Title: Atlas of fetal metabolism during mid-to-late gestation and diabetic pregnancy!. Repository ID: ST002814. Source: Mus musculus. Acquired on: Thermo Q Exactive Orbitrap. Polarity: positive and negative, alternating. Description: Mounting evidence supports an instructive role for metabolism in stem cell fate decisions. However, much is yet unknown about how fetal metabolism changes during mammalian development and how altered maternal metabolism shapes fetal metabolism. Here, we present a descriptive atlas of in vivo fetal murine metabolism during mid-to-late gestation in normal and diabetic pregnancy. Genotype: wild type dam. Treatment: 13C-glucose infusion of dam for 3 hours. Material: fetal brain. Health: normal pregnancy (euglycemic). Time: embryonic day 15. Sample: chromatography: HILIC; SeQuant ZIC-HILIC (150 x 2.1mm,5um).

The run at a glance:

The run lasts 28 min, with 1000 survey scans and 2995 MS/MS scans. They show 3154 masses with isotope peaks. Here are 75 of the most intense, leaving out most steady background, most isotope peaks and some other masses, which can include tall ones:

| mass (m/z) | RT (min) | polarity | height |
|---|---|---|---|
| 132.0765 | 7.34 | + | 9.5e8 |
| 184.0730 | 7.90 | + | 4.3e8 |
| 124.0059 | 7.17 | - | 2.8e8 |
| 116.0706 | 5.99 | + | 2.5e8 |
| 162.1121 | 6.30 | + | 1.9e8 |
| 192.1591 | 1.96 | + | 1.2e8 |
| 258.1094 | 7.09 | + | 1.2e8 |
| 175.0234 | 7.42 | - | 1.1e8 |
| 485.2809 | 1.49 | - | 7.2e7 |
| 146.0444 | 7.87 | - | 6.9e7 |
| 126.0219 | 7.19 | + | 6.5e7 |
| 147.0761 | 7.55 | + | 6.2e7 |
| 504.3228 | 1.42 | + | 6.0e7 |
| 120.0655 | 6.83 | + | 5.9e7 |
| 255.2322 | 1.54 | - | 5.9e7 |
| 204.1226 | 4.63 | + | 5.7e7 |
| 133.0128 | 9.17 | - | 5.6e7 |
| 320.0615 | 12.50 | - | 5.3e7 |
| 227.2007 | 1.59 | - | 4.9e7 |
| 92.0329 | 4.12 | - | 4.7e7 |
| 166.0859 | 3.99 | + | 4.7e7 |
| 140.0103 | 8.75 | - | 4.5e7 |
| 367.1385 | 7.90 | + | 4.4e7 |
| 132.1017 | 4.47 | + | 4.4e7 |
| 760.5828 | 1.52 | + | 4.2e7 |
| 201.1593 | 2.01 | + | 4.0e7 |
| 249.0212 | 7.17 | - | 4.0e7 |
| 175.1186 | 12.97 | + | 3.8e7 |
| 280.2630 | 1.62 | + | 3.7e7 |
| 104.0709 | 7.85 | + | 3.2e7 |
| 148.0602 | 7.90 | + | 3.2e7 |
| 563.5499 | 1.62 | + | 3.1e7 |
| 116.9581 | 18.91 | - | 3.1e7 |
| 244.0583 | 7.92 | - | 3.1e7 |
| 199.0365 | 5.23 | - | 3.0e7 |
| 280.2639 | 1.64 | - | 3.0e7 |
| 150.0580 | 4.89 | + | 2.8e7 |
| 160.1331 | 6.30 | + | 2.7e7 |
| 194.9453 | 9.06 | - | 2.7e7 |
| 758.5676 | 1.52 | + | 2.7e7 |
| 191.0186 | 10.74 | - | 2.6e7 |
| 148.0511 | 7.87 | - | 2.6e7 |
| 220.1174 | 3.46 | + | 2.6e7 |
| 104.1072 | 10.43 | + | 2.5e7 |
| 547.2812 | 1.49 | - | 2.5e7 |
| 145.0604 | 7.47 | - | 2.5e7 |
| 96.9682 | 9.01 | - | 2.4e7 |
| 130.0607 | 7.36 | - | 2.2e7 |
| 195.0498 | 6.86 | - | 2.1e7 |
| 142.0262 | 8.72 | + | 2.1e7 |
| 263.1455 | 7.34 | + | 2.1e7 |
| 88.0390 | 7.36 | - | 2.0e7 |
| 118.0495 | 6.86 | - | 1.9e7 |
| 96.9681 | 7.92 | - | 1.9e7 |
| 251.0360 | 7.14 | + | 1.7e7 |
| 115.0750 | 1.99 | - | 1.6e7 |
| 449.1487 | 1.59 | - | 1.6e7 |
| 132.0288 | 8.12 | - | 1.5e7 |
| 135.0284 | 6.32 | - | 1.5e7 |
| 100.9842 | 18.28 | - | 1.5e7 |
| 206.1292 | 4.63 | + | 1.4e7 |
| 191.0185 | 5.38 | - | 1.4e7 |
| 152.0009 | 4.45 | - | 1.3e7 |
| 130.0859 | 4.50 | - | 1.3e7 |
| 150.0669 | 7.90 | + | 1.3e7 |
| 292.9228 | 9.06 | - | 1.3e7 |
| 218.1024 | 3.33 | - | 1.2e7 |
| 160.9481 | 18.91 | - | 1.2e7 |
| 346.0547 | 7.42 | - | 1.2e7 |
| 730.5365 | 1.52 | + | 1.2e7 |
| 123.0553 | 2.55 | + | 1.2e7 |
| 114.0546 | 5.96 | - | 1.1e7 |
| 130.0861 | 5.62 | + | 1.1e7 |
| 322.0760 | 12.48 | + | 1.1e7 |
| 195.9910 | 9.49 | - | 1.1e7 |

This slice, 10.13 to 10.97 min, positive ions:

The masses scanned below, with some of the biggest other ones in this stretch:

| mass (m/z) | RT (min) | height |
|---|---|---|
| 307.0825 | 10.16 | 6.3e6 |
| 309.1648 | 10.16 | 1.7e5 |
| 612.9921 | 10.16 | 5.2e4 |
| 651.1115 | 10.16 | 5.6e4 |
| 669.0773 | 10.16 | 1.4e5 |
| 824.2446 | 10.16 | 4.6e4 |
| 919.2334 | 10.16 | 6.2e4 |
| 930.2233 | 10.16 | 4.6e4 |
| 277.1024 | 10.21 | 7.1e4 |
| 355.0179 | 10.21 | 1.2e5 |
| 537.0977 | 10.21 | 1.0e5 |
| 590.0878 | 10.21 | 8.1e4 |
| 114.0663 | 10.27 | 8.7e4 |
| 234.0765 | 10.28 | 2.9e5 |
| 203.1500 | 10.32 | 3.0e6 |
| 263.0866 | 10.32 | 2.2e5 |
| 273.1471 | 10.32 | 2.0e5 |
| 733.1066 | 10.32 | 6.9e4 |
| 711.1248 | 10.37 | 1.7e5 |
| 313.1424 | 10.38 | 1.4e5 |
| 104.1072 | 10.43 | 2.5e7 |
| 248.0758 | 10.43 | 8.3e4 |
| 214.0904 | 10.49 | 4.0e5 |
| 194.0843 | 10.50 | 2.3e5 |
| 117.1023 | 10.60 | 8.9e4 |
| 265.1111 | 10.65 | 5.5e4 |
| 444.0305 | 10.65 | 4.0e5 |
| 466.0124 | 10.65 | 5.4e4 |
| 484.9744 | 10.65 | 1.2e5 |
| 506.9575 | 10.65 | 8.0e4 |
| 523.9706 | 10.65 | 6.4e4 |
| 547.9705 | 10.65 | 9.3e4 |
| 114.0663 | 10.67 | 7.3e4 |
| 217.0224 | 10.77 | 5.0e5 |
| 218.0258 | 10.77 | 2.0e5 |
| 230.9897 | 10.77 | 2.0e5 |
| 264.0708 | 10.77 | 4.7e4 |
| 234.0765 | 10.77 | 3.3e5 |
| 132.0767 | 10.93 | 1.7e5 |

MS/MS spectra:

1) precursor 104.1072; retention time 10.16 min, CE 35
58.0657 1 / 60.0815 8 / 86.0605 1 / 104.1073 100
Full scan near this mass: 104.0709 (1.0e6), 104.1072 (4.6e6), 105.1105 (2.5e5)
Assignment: [M]+ of C5H14NO, probably Choline, C[N+](C)(C)CCO. (p = 0.89).
Peak formulas, by exact mass: m/z 104.1073 C5H14NO+ (precursor) | m/z 60.0815 C3H10N+ protonated trimethylamine | m/z 58.0657 C3H8N+ dimethyliminium
Candidates for C5H14NO [M]+, with the chance of each: Choline, C[N+](C)(C)CCO: 89% | none of these: 11%

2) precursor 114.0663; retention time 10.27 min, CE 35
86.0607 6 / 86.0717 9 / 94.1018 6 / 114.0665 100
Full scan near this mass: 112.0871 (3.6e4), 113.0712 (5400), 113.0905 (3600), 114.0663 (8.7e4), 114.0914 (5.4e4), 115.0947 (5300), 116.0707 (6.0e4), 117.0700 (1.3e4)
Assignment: Tentative composition C4H8N3O+.

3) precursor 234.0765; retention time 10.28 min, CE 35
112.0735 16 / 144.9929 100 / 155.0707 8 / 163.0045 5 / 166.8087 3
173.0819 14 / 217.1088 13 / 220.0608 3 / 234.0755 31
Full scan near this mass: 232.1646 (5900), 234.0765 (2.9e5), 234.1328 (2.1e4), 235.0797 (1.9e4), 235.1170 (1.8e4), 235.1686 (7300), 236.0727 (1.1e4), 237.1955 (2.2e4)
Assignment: [M+Na]+ of C7H17NO4S; best candidate, uncertain: C[N+](C)(CCO)CCCS(=O)(=O)[O-]. (p = 0.59). Class: Organic sulfonic acids and derivatives.
Peak formulas, by exact mass: m/z 234.0755 C7H17NNaO4S+ (precursor) | m/z 163.0045 C3H8NaO4S+ loss of C4H9N | m/z 144.9929 C3H6NaO3S+ loss of C4H11NO | m/z 112.0735 C4H11NNaO+ loss of C3H6O3S
Candidates for C7H17NO4S [M+Na]+, with the chance of each: C[N+](C)(CCO)CCCS(=O)(=O)[O-]: 59% | none of these: 41%

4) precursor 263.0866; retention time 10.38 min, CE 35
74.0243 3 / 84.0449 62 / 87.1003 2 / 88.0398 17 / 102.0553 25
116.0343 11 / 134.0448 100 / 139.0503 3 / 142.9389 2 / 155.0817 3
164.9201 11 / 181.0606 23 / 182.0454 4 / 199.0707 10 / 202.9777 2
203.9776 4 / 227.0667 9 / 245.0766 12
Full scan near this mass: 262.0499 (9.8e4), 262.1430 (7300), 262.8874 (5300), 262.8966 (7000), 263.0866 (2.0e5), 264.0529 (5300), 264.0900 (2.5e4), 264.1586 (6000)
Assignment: [M+H]+ of C9H14N2O7; probably NC(CCC(=O)O)C(=O)NC(CC(=O)O)C(=O)O or a near isomer. (p = 0.70). Class: Carboxylic acids and derivatives.
Peak formulas, by exact mass: m/z 245.0766 C9H13N2O6+ loss of H2O | m/z 227.0667 C9H11N2O5+ loss of 2 H2O | m/z 199.0707 C8H11N2O4+ loss of CH2O2 + H2O | m/z 182.0454 C8H8NO4+ | m/z 181.0606 C8H9N2O3+ | m/z 134.0448 C4H8NO4+ loss of C5H7NO3 | m/z 116.0343 C4H6NO3+ loss of C5H9NO4 | m/z 102.0553 C4H8NO2+ loss of C5H7NO5 | m/z 88.0398 C3H6NO2+ loss of C6H9NO5 | m/z 84.0449 C4H6NO+ loss of C5H9NO6

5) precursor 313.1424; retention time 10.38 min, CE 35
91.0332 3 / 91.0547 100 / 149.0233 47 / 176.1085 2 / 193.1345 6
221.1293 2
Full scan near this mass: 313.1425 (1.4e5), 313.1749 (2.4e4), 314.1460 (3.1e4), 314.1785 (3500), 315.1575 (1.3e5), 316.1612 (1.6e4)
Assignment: [M+H]+ of C19H20O4; probably Benzyl butyl phthalate, CCCCOC(=O)c1ccccc1C(=O)OCc1ccccc1 or a near isomer. (p = 0.86).
Peak formulas, by exact mass: m/z 149.0233 C8H5O3+ loss of C11H16O | m/z 91.0547 C7H7+

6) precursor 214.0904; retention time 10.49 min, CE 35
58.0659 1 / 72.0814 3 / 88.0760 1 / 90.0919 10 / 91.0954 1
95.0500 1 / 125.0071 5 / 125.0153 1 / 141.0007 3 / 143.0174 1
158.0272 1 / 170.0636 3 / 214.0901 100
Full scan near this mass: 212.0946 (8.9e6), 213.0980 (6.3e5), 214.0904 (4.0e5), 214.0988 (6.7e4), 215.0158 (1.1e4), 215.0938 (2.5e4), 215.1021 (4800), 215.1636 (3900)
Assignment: Tentative composition C7H18NO4S+. What was isolated is the M+2 isotope of that ion. (p = 0.87)

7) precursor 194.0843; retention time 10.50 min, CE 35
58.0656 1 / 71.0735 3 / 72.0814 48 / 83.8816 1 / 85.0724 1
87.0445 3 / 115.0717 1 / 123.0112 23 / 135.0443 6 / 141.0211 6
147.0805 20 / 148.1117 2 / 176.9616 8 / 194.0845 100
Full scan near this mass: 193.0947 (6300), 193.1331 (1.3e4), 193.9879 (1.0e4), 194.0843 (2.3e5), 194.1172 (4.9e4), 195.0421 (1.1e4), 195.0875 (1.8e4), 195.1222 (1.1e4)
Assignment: Tentative composition C7H16NO3S+. (p = 0.77).
Peak formulas, by exact mass: m/z 194.0845 C7H16NO3S+ (precursor) | m/z 123.0112 C3H7O3S+ loss of C4H9N | m/z 87.0445 C4H7O2+ loss of C3H9NOS | m/z 72.0814 C4H10N+ loss of C3H6O3S

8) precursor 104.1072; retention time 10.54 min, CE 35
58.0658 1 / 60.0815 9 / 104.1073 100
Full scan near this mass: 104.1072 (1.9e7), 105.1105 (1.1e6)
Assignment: Tentative composition C5H14NO+. (p = 0.70).
Peak formulas, by exact mass: m/z 104.1073 C5H14NO+ (precursor) | m/z 60.0815 C3H10N+ loss of C2H4O | m/z 58.0658 C3H8N+ loss of C2H6O

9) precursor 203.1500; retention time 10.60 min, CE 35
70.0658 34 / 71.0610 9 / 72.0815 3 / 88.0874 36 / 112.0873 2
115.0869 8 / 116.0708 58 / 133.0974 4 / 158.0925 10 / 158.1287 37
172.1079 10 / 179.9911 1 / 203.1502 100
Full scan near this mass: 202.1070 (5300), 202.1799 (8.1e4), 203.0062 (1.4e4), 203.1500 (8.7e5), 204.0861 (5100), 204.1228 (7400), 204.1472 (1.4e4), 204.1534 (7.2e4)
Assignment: [M+H]+ of C8H18N4O2; best candidate, uncertain: Symmetric dimethylarginine, CN=C(NC)NCCCC(N)C(=O)O. (p = 0.53).
Peak formulas, by exact mass: m/z 203.1502 C8H19N4O2+ (precursor) | m/z 172.1079 C7H14N3O2+ loss of CH5N | m/z 158.1287 C7H16N3O+ loss of CH3NO | m/z 158.0925 C6H12N3O2+ loss of C2H7N | m/z 133.0974 C5H13N2O2+ loss of C3H6N2 | m/z 116.0708 C5H10NO2+ loss of C3H9N3 | m/z 115.0869 C5H11N2O+ loss of C3H8N2O | m/z 88.0874 C3H10N3+ loss of C5H9NO2 | m/z 72.0815 C4H10N+ loss of C4H9N3O2 | m/z 71.0610 C3H7N2+ loss of C5H12N2O2 | m/z 70.0658 C4H8N+ loss of C4H11N3O2
Candidates for C8H18N4O2 [M+H]+, with the chance of each: Symmetric dimethylarginine, CN=C(NC)NCCCC(N)C(=O)O: 53% | N,N-dimethylarginine, [H]N=C(NCCCC(N)C(=O)O)N(C)C: 12% | none of these: 35%

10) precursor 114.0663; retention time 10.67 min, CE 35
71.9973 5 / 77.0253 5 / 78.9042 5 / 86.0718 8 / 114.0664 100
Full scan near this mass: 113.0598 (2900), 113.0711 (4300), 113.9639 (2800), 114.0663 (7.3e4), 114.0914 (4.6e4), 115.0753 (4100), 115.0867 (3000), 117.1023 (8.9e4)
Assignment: Tentative composition C4H8N3O+.

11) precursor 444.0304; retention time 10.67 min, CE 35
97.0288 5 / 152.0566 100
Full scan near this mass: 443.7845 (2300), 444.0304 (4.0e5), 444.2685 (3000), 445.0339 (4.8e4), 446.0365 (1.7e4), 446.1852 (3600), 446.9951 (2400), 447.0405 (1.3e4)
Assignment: [M+H]+ of C10H15N5O11P2, probably Guanosine diphosphate, Nc1nc(=O)c2ncn(C3OC(COP(=O)(O)OP(=O)(O)O)C(O)C3O)c2[nH]1. (p = 0.74).
Peak formulas, by exact mass: m/z 152.0566 C5H6N5O+ protonated guanine | m/z 97.0288 C5H5O2+
Candidates for C10H15N5O11P2 [M+H]+, with the chance of each: Guanosine diphosphate, Nc1nc(=O)c2ncn(C3OC(COP(=O)(O)OP(=O)(O)O)C(O)C3O)c2[nH]1: 74% | none of these: 26%

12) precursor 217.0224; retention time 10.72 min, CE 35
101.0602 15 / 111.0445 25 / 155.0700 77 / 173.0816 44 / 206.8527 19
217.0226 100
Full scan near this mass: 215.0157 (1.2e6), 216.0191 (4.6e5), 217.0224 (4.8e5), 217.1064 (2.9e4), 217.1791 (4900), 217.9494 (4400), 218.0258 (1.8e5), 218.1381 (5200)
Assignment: Tentative composition C6H8NaO7+. What was isolated is the M+2 isotope of that ion.

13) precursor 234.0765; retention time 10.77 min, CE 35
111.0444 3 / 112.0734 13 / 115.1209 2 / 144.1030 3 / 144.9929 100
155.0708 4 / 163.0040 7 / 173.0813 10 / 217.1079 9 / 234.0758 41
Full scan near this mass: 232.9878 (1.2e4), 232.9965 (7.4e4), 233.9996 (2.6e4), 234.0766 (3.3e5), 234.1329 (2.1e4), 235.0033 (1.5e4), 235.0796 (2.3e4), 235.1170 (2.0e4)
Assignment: [M+Na]+ of C7H17NO4S; best candidate, uncertain: C[N+](C)(CCO)CCCS(=O)(=O)[O-]. (p = 0.59).
Peak formulas, by exact mass: m/z 234.0758 C7H17NNaO4S+ (precursor) | m/z 163.0040 C3H8NaO4S+ loss of C4H9N | m/z 144.9929 C3H6NaO3S+ loss of C4H11NO | m/z 112.0734 C4H11NNaO+ loss of C3H6O3S
Candidates for C7H17NO4S [M+Na]+, with the chance of each: C[N+](C)(CCO)CCCS(=O)(=O)[O-]: 59% | none of these: 41%

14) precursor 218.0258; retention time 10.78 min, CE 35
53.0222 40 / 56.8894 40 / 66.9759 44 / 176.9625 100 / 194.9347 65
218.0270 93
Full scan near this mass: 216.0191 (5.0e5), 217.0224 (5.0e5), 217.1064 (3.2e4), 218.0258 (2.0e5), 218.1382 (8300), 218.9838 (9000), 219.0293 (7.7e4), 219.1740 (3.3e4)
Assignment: Reads as inorganic or metal-containing ion. (p = 0.65)

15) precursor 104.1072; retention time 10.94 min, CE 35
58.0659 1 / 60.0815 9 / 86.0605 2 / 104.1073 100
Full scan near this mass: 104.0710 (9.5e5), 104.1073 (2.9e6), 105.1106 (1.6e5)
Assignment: [M]+ of C5H14NO, probably Choline, C[N+](C)(C)CCO. (p = 0.89).
Peak formulas, by exact mass: m/z 104.1073 C5H14NO+ (precursor) | m/z 60.0815 C3H10N+ protonated trimethylamine | m/z 58.0659 C3H8N+ dimethyliminium
Candidates for C5H14NO [M]+, with the chance of each: Choline, C[N+](C)(C)CCO: 89% | none of these: 11%

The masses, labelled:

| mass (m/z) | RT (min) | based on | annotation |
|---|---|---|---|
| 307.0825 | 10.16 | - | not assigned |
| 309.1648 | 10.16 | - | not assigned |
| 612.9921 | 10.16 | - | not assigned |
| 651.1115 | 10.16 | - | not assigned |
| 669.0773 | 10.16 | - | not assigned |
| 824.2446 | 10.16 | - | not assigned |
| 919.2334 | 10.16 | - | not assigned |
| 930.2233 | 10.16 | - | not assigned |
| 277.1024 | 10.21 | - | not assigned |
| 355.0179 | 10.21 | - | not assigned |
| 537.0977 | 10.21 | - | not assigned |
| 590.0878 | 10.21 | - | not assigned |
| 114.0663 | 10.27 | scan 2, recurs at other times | tentatively C4H8N3O+ (perhaps background, or a peak's tail) |
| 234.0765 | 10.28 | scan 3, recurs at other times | tentatively C[N+](C)(CCO)CCCS(=O)(=O)[O-], C7H17NO4S [M+Na]+, usually a lab contaminant (perhaps background, or a peak's tail) |
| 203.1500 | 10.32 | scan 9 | tentatively Symmetric dimethylarginine, C8H18N4O2 [M+H]+ |
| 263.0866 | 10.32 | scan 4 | likely NC(CCC(=O)O)C(=O)NC(CC(=O)O)C(=O)O or an isomer, C9H14N2O7 [M+H]+ |
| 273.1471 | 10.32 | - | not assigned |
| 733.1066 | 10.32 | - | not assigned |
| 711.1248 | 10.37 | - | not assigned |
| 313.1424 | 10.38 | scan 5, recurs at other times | likely Benzyl butyl phthalate or an isomer, C19H20O4 [M+H]+, usually a lab contaminant (perhaps background, or a peak's tail) |
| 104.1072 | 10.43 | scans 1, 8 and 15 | likely Choline, C5H14NO [M]+ |
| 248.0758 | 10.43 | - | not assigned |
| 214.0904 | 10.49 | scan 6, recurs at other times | perhaps an isotope peak of C7H18NO4S+ (perhaps background, or a peak's tail) |
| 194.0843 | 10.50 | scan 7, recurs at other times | tentatively C7H16NO3S+ (perhaps background, or a peak's tail) |
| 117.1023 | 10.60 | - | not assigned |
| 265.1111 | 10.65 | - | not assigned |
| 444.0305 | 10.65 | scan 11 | likely Guanosine diphosphate, C10H15N5O11P2 [M+H]+ |
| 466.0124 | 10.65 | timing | probably [M+Na]+ of the molecule that gives 444.0305 (likely Guanosine diphosphate) |
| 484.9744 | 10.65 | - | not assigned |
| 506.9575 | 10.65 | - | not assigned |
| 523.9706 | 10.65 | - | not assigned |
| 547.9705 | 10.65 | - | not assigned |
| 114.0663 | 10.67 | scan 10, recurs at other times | tentatively C4H8N3O+ (perhaps background, or a peak's tail) |
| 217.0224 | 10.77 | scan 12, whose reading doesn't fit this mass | not assigned |
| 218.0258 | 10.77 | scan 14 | probably an inorganic or metal-containing ion |
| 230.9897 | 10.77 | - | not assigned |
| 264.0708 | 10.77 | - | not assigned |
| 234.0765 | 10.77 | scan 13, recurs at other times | tentatively C[N+](C)(CCO)CCCS(=O)(=O)[O-], C7H17NO4S [M+Na]+, usually a lab contaminant (perhaps background, or a peak's tail) |
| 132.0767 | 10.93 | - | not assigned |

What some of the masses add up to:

- At 10.65 min, 2 masses probably come from one molecule, likely Guanosine diphosphate (C10H15N5O11P2): 444.0305 [M+H]+ and 466.0124 [M+Na]+.